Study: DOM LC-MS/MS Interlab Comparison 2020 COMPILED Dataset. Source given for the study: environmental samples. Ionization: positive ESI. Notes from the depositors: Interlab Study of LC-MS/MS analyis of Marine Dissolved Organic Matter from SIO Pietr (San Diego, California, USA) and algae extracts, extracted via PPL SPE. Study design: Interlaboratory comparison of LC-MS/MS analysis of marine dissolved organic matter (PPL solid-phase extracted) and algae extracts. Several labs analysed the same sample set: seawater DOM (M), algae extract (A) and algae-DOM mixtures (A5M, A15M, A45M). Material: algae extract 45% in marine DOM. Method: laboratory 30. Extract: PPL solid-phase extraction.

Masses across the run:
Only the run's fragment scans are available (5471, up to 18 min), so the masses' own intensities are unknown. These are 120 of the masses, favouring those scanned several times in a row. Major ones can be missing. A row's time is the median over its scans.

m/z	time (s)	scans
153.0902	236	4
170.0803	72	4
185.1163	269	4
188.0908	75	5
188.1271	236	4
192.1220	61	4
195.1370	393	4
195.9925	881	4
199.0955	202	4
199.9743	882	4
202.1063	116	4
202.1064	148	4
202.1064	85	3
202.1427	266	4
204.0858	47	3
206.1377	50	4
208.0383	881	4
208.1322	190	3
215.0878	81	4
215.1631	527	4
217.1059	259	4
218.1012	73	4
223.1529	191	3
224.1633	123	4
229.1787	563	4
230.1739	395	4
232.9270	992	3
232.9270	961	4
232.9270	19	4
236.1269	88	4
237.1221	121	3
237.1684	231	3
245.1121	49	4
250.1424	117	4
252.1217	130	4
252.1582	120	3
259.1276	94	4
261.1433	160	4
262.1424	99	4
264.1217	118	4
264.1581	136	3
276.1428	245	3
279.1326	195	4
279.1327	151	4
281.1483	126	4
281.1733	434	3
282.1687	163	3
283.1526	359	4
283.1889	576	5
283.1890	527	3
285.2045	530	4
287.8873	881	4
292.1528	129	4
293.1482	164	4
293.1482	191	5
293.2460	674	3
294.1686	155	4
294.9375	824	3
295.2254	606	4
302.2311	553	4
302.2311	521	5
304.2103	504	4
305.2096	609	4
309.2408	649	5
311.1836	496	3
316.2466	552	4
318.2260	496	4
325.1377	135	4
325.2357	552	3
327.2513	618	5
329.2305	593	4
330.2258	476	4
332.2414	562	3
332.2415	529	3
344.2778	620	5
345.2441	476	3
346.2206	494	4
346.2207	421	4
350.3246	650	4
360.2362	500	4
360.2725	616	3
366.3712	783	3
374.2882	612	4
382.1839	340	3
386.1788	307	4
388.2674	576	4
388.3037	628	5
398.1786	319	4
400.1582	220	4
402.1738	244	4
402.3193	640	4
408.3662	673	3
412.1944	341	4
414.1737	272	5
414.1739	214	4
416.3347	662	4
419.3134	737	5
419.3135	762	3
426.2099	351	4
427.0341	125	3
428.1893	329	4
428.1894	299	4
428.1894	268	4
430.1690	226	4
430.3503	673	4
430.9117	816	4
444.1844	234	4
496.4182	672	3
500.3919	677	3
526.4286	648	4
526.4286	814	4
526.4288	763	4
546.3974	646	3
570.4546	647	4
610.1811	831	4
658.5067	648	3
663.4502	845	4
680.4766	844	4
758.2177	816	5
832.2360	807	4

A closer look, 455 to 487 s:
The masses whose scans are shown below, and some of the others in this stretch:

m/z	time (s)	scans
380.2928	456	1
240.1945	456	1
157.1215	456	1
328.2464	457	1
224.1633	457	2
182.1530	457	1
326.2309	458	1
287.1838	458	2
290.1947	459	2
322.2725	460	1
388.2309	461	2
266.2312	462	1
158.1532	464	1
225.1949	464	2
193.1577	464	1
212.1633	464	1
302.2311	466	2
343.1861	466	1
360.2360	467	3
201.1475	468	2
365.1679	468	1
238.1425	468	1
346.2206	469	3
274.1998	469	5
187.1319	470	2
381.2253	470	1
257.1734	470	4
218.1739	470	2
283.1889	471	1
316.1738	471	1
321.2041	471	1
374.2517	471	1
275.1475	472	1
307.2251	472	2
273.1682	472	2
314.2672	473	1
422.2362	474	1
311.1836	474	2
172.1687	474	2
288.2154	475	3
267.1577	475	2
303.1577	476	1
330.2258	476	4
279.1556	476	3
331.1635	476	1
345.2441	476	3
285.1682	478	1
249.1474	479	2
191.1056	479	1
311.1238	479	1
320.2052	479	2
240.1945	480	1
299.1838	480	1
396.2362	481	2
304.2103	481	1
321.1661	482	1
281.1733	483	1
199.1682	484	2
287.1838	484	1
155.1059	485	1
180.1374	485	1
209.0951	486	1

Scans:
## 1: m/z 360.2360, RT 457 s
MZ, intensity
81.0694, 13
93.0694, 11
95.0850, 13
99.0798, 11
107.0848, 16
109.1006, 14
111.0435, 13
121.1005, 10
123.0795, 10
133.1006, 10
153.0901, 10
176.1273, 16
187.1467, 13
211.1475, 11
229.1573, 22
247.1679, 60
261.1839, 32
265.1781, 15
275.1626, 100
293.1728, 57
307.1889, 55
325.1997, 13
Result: Likely formula C18H30O6 ([M+NH4]+, ion C18H34NO6+). Confidence 0.98.
Peak assignments: 325.1997 C18H29O5+; 307.1889 C18H27O4+; 293.1728 C17H25O4+; 275.1626 C17H23O3+; 265.1781 C16H25O3+; 261.1839 C17H25O2+; 247.1679 C16H23O2+; 229.1573 C16H21O+; 211.1475 C16H19+; 187.1467 C14H19+; 176.1273 C8H18NO3+; 153.0901 C9H13O2+; 133.1006 C10H13+; 123.0795 C8H11O+; 121.1005 C9H13+; 111.0435 C6H7O2+; 109.1006 C8H13+; 107.0848 C8H11+; 99.0798 C6H11O+; 95.0850 C7H11+; 93.0694 C7H9+; 81.0694 C6H9+

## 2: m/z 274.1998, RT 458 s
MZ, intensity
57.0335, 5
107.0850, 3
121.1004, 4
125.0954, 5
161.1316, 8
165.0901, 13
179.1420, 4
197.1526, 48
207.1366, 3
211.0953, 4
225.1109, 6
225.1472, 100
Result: Likely formula C14H24O4 ([M+NH4]+, ion C14H28NO4+). Confidence 0.99.
Peak assignments: 225.1472 C13H21O3+; 197.1526 C12H21O2+; 179.1420 C12H19O+; 161.1316 C12H17+; 125.0954 C8H13O+; 57.0335 C3H5O+

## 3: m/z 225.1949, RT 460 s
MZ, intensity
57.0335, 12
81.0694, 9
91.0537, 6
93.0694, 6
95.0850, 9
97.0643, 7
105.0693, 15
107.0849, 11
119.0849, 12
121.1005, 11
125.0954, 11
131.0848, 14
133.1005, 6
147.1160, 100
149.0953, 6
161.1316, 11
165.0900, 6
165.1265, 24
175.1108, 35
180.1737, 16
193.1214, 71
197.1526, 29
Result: The ion is C13H25N2O+. This scan alone may not settle the call. Confidence 0.97.
Peak assignments: 180.1737 C12H22N+; 165.1265 C11H17O+; 161.1316 C12H17+; 147.1160 C11H15+; 133.1005 C10H13+; 125.0954 C8H13O+; 121.1005 C9H13+; 119.0849 C9H11+; 107.0849 C8H11+; 105.0693 C8H9+; 97.0643 C6H9O+; 95.0850 C7H11+; 93.0694 C7H9+; 91.0537 C7H7+; 81.0694 C6H9+; 57.0335 C3H5O+

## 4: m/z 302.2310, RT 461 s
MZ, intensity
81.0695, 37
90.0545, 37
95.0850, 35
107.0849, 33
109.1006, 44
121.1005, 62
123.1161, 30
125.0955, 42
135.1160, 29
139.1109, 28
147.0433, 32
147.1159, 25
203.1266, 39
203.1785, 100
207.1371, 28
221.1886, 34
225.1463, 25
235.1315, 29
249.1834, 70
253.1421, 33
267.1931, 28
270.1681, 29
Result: The ion is C16H32NO4+. Confidence 1.00.
Peak assignments: 249.1834 C16H25O2+; 221.1886 C15H25O+; 207.1371 C13H19O2+; 203.1785 C15H23+; 203.1266 C10H19O4+; 147.1159 C11H15+; 139.1109 C9H15O+; 135.1160 C10H15+; 125.0955 C8H13O+; 123.1161 C9H15+; 121.1005 C9H13+; 109.1006 C8H13+; 107.0849 C8H11+; 95.0850 C7H11+; 81.0695 C6H9+

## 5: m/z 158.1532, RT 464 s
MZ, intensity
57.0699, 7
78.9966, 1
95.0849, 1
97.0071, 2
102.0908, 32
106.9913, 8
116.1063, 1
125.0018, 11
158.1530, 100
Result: The ion is C9H20NO+. Confidence 1.00.
Peak assignments: 158.1530 C9H20NO+ precursor; 102.0908 C5H12NO+; 57.0699 C4H9+

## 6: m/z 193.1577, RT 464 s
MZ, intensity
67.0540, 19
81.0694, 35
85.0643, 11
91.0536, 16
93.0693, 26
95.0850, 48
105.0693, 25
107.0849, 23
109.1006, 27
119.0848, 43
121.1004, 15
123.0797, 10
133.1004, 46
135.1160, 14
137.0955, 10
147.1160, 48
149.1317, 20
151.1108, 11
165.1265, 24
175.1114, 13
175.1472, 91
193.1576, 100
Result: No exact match. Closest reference: 12-Hydroxy lauric acid, O=C(O)CCCCCCCCCCCO ([M+H-2H2O]+ 181.1587), shifted by +12.0000 (+C). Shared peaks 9, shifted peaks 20. Ion formula C13H21O+. The formula is firmer than the structure.
Peak assignments: 193.1576 C13H21O+ precursor; 175.1472 C13H19+; 151.1108 C10H15O+; 149.1317 C11H17+; 147.1160 C11H15+; 137.0955 C9H13O+; 135.1160 C10H15+; 133.1004 C10H13+; 123.0797 C8H11O+; 121.1004 C9H13+; 119.0848 C9H11+; 109.1006 C8H13+; 107.0849 C8H11+; 105.0693 C8H9+; 95.0850 C7H11+; 93.0693 C7H9+; 91.0536 C7H7+; 85.0643 C5H9O+; 81.0694 C6H9+; 67.0540 C5H7+

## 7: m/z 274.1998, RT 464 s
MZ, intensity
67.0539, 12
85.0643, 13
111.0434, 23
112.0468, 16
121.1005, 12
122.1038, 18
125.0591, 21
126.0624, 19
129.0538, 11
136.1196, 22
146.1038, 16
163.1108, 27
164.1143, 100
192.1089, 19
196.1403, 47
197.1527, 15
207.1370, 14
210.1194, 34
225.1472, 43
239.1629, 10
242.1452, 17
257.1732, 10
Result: The ion is C14H28NO4+. This scan alone may not settle the call. Much of the strong signal is not assigned to this ion.

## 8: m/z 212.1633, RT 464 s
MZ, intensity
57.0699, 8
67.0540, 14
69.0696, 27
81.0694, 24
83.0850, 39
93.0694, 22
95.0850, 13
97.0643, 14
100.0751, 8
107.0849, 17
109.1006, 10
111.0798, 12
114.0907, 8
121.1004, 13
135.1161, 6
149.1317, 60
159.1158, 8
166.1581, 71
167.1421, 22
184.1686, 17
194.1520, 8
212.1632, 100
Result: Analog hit: Dodecanedioic acid | O=C(O)CCCCCCCCCCC(=O)O | [M+H-H2O]+ | delta -0.9840 | +HN -O. (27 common, 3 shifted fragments) Ion formula C12H22NO2+. The scaffold is a hypothesis.
Peak assignments: 212.1632 C12H22NO2+ precursor; 167.1421 C11H19O+; 166.1581 C11H20N+; 159.1158 C12H15+; 149.1317 C11H17+; 135.1161 C10H15+; 121.1004 C9H13+; 114.0907 C6H12NO+; 111.0798 C7H11O+; 109.1006 C8H13+; 107.0849 C8H11+; 97.0643 C6H9O+; 95.0850 C7H11+; 93.0694 C7H9+; 83.0850 C6H11+; 81.0694 C6H9+; 69.0696 C5H9+; 67.0540 C5H7+; 57.0699 C4H9+

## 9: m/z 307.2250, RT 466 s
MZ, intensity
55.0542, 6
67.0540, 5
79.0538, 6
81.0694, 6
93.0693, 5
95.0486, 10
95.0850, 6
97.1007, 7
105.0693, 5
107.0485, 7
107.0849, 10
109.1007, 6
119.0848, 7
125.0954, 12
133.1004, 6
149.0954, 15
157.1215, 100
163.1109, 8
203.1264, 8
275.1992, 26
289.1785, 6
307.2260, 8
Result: Likely formula C19H30O3 ([M+H]+, ion C19H31O3+). Confidence 0.85.
Peak assignments: 307.2260 C19H31O3+ precursor; 275.1992 C18H27O2+; 163.1109 C11H15O+; 157.1215 C9H17O2+; 149.0954 C10H13O+; 133.1004 C10H13+; 125.0954 C8H13O+; 119.0848 C9H11+; 109.1007 C8H13+; 107.0849 C8H11+; 107.0485 C7H7O+; 105.0693 C8H9+; 97.1007 C7H13+; 95.0850 C7H11+; 95.0486 C6H7O+; 93.0693 C7H9+; 81.0694 C6H9+; 79.0538 C6H7+; 67.0540 C5H7+; 55.0542 C4H7+

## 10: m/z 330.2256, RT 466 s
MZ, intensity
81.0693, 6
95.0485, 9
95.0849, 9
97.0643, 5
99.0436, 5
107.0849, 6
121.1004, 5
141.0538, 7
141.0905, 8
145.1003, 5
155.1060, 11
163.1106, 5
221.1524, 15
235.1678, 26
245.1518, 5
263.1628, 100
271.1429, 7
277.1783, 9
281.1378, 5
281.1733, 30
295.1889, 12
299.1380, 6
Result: Likely formula C17H28O5 ([M+NH4]+, ion C17H32NO5+). Confidence 0.96.
Peak assignments: 295.1889 C17H27O4+; 281.1733 C16H25O4+; 277.1783 C17H25O3+; 263.1628 C16H23O3+; 245.1518 C16H21O2+; 235.1678 C15H23O2+; 221.1524 C14H21O2+; 163.1106 C11H15O+; 155.1060 C9H15O2+; 145.1003 C11H13+; 141.0905 C8H13O2+; 141.0538 C7H9O3+; 121.1004 C9H13+; 107.0849 C8H11+; 99.0436 C5H7O2+; 97.0643 C6H9O+; 95.0849 C7H11+; 95.0485 C6H7O+; 81.0693 C6H9+

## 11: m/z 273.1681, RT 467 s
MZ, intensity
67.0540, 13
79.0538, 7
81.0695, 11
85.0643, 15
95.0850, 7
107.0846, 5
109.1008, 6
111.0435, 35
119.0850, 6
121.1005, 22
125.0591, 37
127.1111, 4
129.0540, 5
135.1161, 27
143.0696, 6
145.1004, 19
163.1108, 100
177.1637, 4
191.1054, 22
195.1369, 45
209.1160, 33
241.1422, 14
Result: Likely formula C14H24O5 ([M+H]+, ion C14H25O5+). Confidence 0.97.
Peak assignments: 241.1422 C13H21O4+; 209.1160 C12H17O3+; 195.1369 C12H19O2+; 191.1054 C12H15O2+; 177.1637 C13H21+; 163.1108 C11H15O+; 145.1004 C11H13+; 143.0696 C7H11O3+; 135.1161 C10H15+; 129.0540 C6H9O3+; 127.1111 C8H15O+; 125.0591 C7H9O2+; 121.1005 C9H13+; 119.0850 C9H11+; 111.0435 C6H7O2+; 109.1008 C8H13+; 107.0846 C8H11+; 95.0850 C7H11+; 85.0643 C5H9O+; 81.0695 C6H9+; 79.0538 C6H7+; 67.0540 C5H7+

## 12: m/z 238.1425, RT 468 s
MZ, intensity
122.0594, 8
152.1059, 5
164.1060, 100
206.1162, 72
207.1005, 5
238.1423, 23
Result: Likely formula C13H19NO3 ([M+H]+, ion C13H20NO3+). Confidence 0.86.
Peak assignments: 238.1423 C13H20NO3+ precursor; 207.1005 C12H15O3+; 206.1162 C12H16NO2+; 164.1060 C10H14NO+; 152.1059 C9H14NO+; 122.0594 C7H8NO+

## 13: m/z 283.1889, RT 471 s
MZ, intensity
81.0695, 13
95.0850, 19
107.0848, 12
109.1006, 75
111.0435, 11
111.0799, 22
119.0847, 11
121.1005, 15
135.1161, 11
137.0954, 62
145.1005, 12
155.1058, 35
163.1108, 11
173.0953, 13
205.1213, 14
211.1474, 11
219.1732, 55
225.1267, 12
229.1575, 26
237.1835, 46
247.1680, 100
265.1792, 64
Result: The ion is C16H27O4+. Confidence 1.00.
Peak assignments: 265.1792 C16H25O3+; 247.1680 C16H23O2+; 237.1835 C15H25O2+; 229.1575 C16H21O+; 219.1732 C15H23O+; 211.1474 C16H19+; 205.1213 C13H17O2+; 163.1108 C11H15O+; 155.1058 C9H15O2+; 145.1005 C11H13+; 137.0954 C9H13O+; 135.1161 C10H15+; 121.1005 C9H13+; 119.0847 C9H11+; 111.0799 C7H11O+; 111.0435 C6H7O2+; 109.1006 C8H13+; 107.0848 C8H11+; 95.0850 C7H11+; 81.0695 C6H9+

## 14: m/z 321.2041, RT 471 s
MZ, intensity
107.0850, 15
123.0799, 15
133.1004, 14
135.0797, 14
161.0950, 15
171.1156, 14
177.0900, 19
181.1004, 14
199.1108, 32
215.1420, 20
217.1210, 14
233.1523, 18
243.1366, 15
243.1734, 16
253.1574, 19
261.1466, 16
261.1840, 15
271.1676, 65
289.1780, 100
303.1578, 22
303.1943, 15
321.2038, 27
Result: The ion is C19H29O4+. Confidence 1.00.
Peak assignments: 321.2038 C19H29O4+ precursor; 303.1943 C19H27O3+; 289.1780 C18H25O3+; 271.1676 C18H23O2+; 261.1840 C17H25O2+; 261.1466 C16H21O3+; 253.1574 C18H21O+; 243.1734 C17H23O+; 243.1366 C16H19O2+; 233.1523 C15H21O2+; 217.1210 C14H17O2+; 215.1420 C15H19O+; 177.0900 C11H13O2+; 171.1156 C13H15+; 161.0950 C11H13O+; 135.0797 C9H11O+; 133.1004 C10H13+; 123.0799 C8H11O+; 107.0850 C8H11+

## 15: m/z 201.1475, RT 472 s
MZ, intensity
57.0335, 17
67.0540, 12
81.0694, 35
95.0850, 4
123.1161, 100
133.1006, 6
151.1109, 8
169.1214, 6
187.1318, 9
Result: Likely formula C11H20O3 ([M+H]+, ion C11H21O3+). Confidence 0.94.
Peak assignments: 187.1318 C10H19O3+; 169.1214 C10H17O2+; 151.1109 C10H15O+; 133.1006 C10H13+; 123.1161 C9H15+; 81.0694 C6H9+; 67.0540 C5H7+; 57.0335 C3H5O+

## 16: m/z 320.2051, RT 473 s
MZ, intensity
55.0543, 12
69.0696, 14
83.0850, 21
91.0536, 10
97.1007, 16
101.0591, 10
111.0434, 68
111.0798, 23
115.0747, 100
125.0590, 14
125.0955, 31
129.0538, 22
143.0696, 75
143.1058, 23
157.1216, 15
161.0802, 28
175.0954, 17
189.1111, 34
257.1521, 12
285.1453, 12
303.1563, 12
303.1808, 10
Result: The ion is C15H30NO6+. Confidence 1.00.
Peak assignments: 189.1111 C9H17O4+; 175.0954 C8H15O4+; 161.0802 C7H13O4+; 157.1216 C9H17O2+; 143.1058 C8H15O2+; 143.0696 C7H11O3+; 129.0538 C6H9O3+; 125.0955 C8H13O+; 125.0590 C7H9O2+; 115.0747 C6H11O2+; 111.0798 C7H11O+; 111.0434 C6H7O2+; 101.0591 C5H9O2+; 97.1007 C7H13+; 91.0536 C7H7+; 83.0850 C6H11+; 69.0696 C5H9+; 55.0543 C4H7+

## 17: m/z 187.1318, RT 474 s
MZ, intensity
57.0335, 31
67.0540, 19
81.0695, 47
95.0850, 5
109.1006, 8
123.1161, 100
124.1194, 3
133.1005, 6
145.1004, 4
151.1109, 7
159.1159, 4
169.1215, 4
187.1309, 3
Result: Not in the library, but it fragments like 3-hydroxy-8-undecenoic acid (CCC=CCCCCC(O)CC(=O)O) offset by -14.0157 = -CH2. (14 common, 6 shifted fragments) That gives C10H18O3 ([M+H]+). Treat the relationship as a lead only.
Peak assignments: 187.1309 C10H19O3+ precursor; 169.1215 C10H17O2+; 151.1109 C10H15O+; 133.1005 C10H13+; 123.1161 C9H15+; 109.1006 C8H13+; 95.0850 C7H11+; 81.0695 C6H9+; 67.0540 C5H7+; 57.0335 C3H5O+

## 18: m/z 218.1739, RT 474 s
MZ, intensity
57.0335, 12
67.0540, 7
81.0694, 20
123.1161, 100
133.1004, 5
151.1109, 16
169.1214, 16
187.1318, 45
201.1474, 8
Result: Elutes with scan 15, and together they fit one molecule, C11H20O3, as [M+H]+ there and [M+NH4]+ here. So this ion is probably C11H24NO3+.
Peak assignments: 201.1474 C11H21O3+; 187.1318 C10H19O3+; 169.1214 C10H17O2+; 151.1109 C10H15O+; 133.1004 C10H13+; 123.1161 C9H15+; 81.0694 C6H9+; 67.0540 C5H7+; 57.0335 C3H5O+

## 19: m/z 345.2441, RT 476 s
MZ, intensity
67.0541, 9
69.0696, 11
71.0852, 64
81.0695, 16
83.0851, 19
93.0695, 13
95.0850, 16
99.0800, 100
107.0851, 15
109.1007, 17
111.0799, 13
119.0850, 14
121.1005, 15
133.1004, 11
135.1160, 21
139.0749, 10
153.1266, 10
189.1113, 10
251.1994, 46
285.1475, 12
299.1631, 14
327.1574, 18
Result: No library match. Candidate ion formulas, none certain: C19H37O3S+ 0.37. Small ions: 153.1266 C10H17O+, 139.0749 C8H11O2+, 135.1160 C10H15+, 133.1004 C10H13+, 121.1005 C9H13+, 119.0850 C9H11+, 111.0799 C7H11O+, 109.1007 C8H13+, 107.0851 C8H11+, 99.0800 C6H11O+, 95.0850 C7H11+, 93.0695 C7H9+, 83.0851 C6H11+, 81.0695 C6H9+, 71.0852 C5H11+, 69.0696 C5H9+, 67.0541 C5H7+.

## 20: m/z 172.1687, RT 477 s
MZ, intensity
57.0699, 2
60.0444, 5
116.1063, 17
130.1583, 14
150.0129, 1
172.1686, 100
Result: [M+H]+ of C10H21NO, probably N,N-Dibutylacetamide, CCCCN(CCCC)C(C)=O. Confidence 0.71.
Structure candidates for C10H21NO [M+H]+, most likely first: N,N-Dibutylacetamide, CCCCN(CCCC)C(C)=O: 0.71; none of these: 0.29
Peak assignments: 172.1686 C10H22NO+ precursor; 130.1583 C8H20N+; 116.1063 C6H14NO+ from *N(CCCC)C(C)=O; 60.0444 C2H6NO+; 57.0699 C4H9+ from *CCCC

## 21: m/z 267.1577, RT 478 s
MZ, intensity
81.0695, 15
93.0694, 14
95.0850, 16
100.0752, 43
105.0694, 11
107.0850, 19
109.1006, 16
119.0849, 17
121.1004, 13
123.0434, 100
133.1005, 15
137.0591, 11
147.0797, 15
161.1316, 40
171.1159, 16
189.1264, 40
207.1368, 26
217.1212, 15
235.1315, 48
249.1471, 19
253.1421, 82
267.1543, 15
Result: Likely formula C15H22O4 ([M+H]+, ion C15H23O4+). Confidence 0.87.
Peak assignments: 253.1421 C14H21O4+; 249.1471 C15H21O3+; 235.1315 C14H19O3+; 217.1212 C14H17O2+; 207.1368 C13H19O2+; 189.1264 C13H17O+; 171.1159 C13H15+; 161.1316 C12H17+; 147.0797 C10H11O+; 137.0591 C8H9O2+; 133.1005 C10H13+; 123.0434 C7H7O2+; 121.1004 C9H13+; 119.0849 C9H11+; 109.1006 C8H13+; 107.0850 C8H11+; 105.0694 C8H9+; 95.0850 C7H11+; 93.0694 C7H9+; 81.0695 C6H9+

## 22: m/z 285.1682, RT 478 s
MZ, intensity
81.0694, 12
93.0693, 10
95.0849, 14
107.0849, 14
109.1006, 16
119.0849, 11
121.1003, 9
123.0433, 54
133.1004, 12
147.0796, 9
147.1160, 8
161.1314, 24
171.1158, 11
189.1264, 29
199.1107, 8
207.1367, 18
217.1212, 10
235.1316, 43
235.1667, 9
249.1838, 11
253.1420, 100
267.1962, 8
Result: Likely formula C15H24O5 ([M+H]+, ion C15H25O5+). Confidence 0.96.
Peak assignments: 253.1420 C14H21O4+; 235.1316 C14H19O3+; 217.1212 C14H17O2+; 207.1367 C13H19O2+; 199.1107 C14H15O+; 189.1264 C13H17O+; 171.1158 C13H15+; 161.1314 C12H17+; 147.1160 C11H15+; 147.0796 C10H11O+; 133.1004 C10H13+; 123.0433 C7H7O2+; 121.1003 C9H13+; 119.0849 C9H11+; 109.1006 C8H13+; 107.0849 C8H11+; 95.0849 C7H11+; 93.0693 C7H9+; 81.0694 C6H9+

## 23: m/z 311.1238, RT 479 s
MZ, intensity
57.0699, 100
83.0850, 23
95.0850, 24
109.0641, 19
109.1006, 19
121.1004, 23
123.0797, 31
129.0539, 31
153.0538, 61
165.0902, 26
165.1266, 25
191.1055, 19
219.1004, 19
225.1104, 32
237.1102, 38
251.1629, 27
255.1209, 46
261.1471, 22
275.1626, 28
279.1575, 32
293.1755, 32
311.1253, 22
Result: Likely formula C14H24O5 ([M+K]+, ion C14H24KO5+). Another ion of the same compound would help confirm this. Confidence 0.83.
Peak assignments: 311.1253 C14H24KO5+ precursor; 225.1104 C12H17O4+; 191.1055 C12H15O2+; 165.1266 C11H17O+; 165.0902 C10H13O2+; 153.0538 C8H9O3+; 129.0539 C6H9O3+; 123.0797 C8H11O+; 121.1004 C9H13+; 109.1006 C8H13+; 109.0641 C7H9O+; 95.0850 C7H11+; 83.0850 C6H11+; 57.0699 C4H9+

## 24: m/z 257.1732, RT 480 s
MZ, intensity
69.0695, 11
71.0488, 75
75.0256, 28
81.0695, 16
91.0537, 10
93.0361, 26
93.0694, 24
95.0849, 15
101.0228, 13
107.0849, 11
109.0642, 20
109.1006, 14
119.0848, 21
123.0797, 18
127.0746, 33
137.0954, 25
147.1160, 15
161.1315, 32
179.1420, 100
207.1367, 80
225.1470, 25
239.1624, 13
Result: The ion is C14H25O4+. Confidence 1.00.
Peak assignments: 239.1624 C14H23O3+; 225.1470 C13H21O3+; 207.1367 C13H19O2+; 179.1420 C12H19O+; 161.1315 C12H17+; 147.1160 C11H15+; 137.0954 C9H13O+; 127.0746 C7H11O2+; 123.0797 C8H11O+; 119.0848 C9H11+; 109.1006 C8H13+; 109.0642 C7H9O+; 107.0849 C8H11+; 101.0228 C4H5O3+; 95.0849 C7H11+; 93.0694 C7H9+; 91.0537 C7H7+; 81.0695 C6H9+; 71.0488 C4H7O+; 69.0695 C5H9+

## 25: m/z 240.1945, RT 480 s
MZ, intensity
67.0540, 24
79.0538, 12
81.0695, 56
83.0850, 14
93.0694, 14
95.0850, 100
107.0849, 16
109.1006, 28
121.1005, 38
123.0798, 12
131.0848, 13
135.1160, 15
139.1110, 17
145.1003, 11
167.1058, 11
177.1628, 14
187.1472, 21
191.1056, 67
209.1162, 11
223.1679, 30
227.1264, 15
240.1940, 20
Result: The ion is C14H26NO2+. Confidence 0.99.
Peak assignments: 240.1940 C14H26NO2+ precursor; 223.1679 C14H23O2+; 187.1472 C14H19+; 177.1628 C13H21+; 167.1058 C10H15O2+; 145.1003 C11H13+; 139.1110 C9H15O+; 135.1160 C10H15+; 131.0848 C10H11+; 123.0798 C8H11O+; 121.1005 C9H13+; 109.1006 C8H13+; 107.0849 C8H11+; 95.0850 C7H11+; 93.0694 C7H9+; 83.0850 C6H11+; 81.0695 C6H9+; 79.0538 C6H7+; 67.0540 C5H7+

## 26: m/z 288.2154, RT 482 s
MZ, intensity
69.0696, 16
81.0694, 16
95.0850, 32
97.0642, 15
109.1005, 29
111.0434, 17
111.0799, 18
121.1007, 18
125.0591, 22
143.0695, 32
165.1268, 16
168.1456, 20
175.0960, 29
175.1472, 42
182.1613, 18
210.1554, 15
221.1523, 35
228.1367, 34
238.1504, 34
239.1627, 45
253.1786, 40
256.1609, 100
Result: Likely formula C15H26O4 ([M+NH4]+, ion C15H30NO4+). Confidence 0.97.
Peak assignments: 253.1786 C15H25O3+; 239.1627 C14H23O3+; 221.1523 C14H21O2+; 175.1472 C13H19+; 175.0960 C8H15O4+; 143.0695 C7H11O3+; 125.0591 C7H9O2+; 121.1007 C9H13+; 111.0799 C7H11O+; 111.0434 C6H7O2+; 109.1005 C8H13+; 97.0642 C6H9O+; 95.0850 C7H11+; 81.0694 C6H9+; 69.0696 C5H9+

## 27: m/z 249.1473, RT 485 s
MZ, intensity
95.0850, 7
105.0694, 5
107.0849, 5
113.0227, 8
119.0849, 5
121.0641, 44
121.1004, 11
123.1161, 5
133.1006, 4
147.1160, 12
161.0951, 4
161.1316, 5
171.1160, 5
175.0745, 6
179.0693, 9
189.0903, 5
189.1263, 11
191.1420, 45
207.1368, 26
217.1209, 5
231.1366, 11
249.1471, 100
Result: The ion is C15H21O3+. Confidence 1.00.
Peak assignments: 249.1471 C15H21O3+ precursor; 231.1366 C15H19O2+; 217.1209 C14H17O2+; 207.1368 C13H19O2+; 191.1420 C13H19O+; 189.1263 C13H17O+; 189.0903 C12H13O2+; 179.0693 C10H11O3+; 175.0745 C11H11O2+; 171.1160 C13H15+; 161.1316 C12H17+; 161.0951 C11H13O+; 147.1160 C11H15+; 133.1006 C10H13+; 123.1161 C9H15+; 121.1004 C9H13+; 121.0641 C8H9O+; 119.0849 C9H11+; 113.0227 C5H5O3+; 107.0849 C8H11+; 105.0694 C8H9+; 95.0850 C7H11+

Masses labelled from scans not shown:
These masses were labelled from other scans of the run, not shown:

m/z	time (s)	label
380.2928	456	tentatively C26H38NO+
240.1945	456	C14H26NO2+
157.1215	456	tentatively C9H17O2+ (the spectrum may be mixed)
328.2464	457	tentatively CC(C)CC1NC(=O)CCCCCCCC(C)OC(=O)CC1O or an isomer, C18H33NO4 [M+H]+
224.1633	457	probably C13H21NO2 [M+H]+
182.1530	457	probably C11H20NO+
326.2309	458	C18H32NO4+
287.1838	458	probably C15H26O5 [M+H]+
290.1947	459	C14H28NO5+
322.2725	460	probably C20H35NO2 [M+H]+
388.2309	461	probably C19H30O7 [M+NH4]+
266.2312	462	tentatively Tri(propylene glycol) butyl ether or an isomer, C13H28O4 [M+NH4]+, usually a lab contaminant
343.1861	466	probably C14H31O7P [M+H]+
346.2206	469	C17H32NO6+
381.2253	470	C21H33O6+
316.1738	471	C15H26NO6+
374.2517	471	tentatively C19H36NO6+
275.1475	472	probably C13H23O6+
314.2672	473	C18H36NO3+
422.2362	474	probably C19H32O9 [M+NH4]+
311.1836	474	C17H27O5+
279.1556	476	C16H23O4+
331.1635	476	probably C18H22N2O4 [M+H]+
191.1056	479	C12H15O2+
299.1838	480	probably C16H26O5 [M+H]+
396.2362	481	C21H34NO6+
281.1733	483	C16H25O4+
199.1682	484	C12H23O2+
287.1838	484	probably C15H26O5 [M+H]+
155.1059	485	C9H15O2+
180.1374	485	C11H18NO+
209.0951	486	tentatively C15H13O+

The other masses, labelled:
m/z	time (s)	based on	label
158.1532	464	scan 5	C9H20NO+
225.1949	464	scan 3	probably C13H25N2O+
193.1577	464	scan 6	C13H21O+
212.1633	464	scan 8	C12H22NO2+
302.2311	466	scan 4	C16H32NO4+
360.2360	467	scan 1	probably C18H30O6 [M+NH4]+
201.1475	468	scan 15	probably C11H20O3 [M+H]+
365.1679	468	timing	probably [M+Na]+ of the molecule that gives 343.1861 (C14H31O7P)
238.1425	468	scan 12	probably C13H19NO3 [M+H]+
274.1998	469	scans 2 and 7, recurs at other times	probably C14H24O4 [M+NH4]+ (perhaps background, or a peak's tail)
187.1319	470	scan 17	probably C10H18O3 [M+H]+
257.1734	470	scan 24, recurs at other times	C14H25O4+ (perhaps background, or a peak's tail)
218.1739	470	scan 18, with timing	probably [M+NH4]+ of the molecule that gives 201.1475 (C11H20O3)
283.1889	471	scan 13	C16H27O4+
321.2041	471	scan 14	C19H29O4+
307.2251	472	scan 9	probably C19H30O3 [M+H]+
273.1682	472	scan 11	probably C14H24O5 [M+H]+
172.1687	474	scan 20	likely N,N-Dibutylacetamide, C10H21NO [M+H]+, usually a lab contaminant
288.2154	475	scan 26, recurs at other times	probably C15H26O4 [M+NH4]+ (perhaps background, or a peak's tail)
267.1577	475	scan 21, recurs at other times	probably C15H22O4 [M+H]+ (perhaps background, or a peak's tail)
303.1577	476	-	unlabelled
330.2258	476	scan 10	probably C17H28O5 [M+NH4]+
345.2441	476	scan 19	unlabelled
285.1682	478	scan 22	probably C15H24O5 [M+H]+
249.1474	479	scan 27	C15H21O3+
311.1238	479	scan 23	probably C14H24O5 [M+K]+
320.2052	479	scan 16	C15H30NO6+
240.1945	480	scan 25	C14H26NO2+
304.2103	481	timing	probably [M+NH4]+ of the molecule that gives 287.1838 (C15H26O5)
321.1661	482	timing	probably [M+Na]+ of the molecule that gives 299.1838 (C16H26O5)

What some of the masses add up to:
- At 466 s, 2 masses probably come from one molecule, C14H31O7P: 343.1861 [M+H]+ and 365.1679 [M+Na]+.
- At 468 s, 2 masses probably come from one molecule, C11H20O3: 201.1475 [M+H]+ and 218.1739 [M+NH4]+.
- At 480 s, 2 masses probably come from one molecule, C16H26O5: 299.1838 [M+H]+ and 321.1661 [M+Na]+.
- At 484 s, 2 masses probably come from one molecule, C15H26O5: 287.1838 [M+H]+ and 304.2103 [M+NH4]+.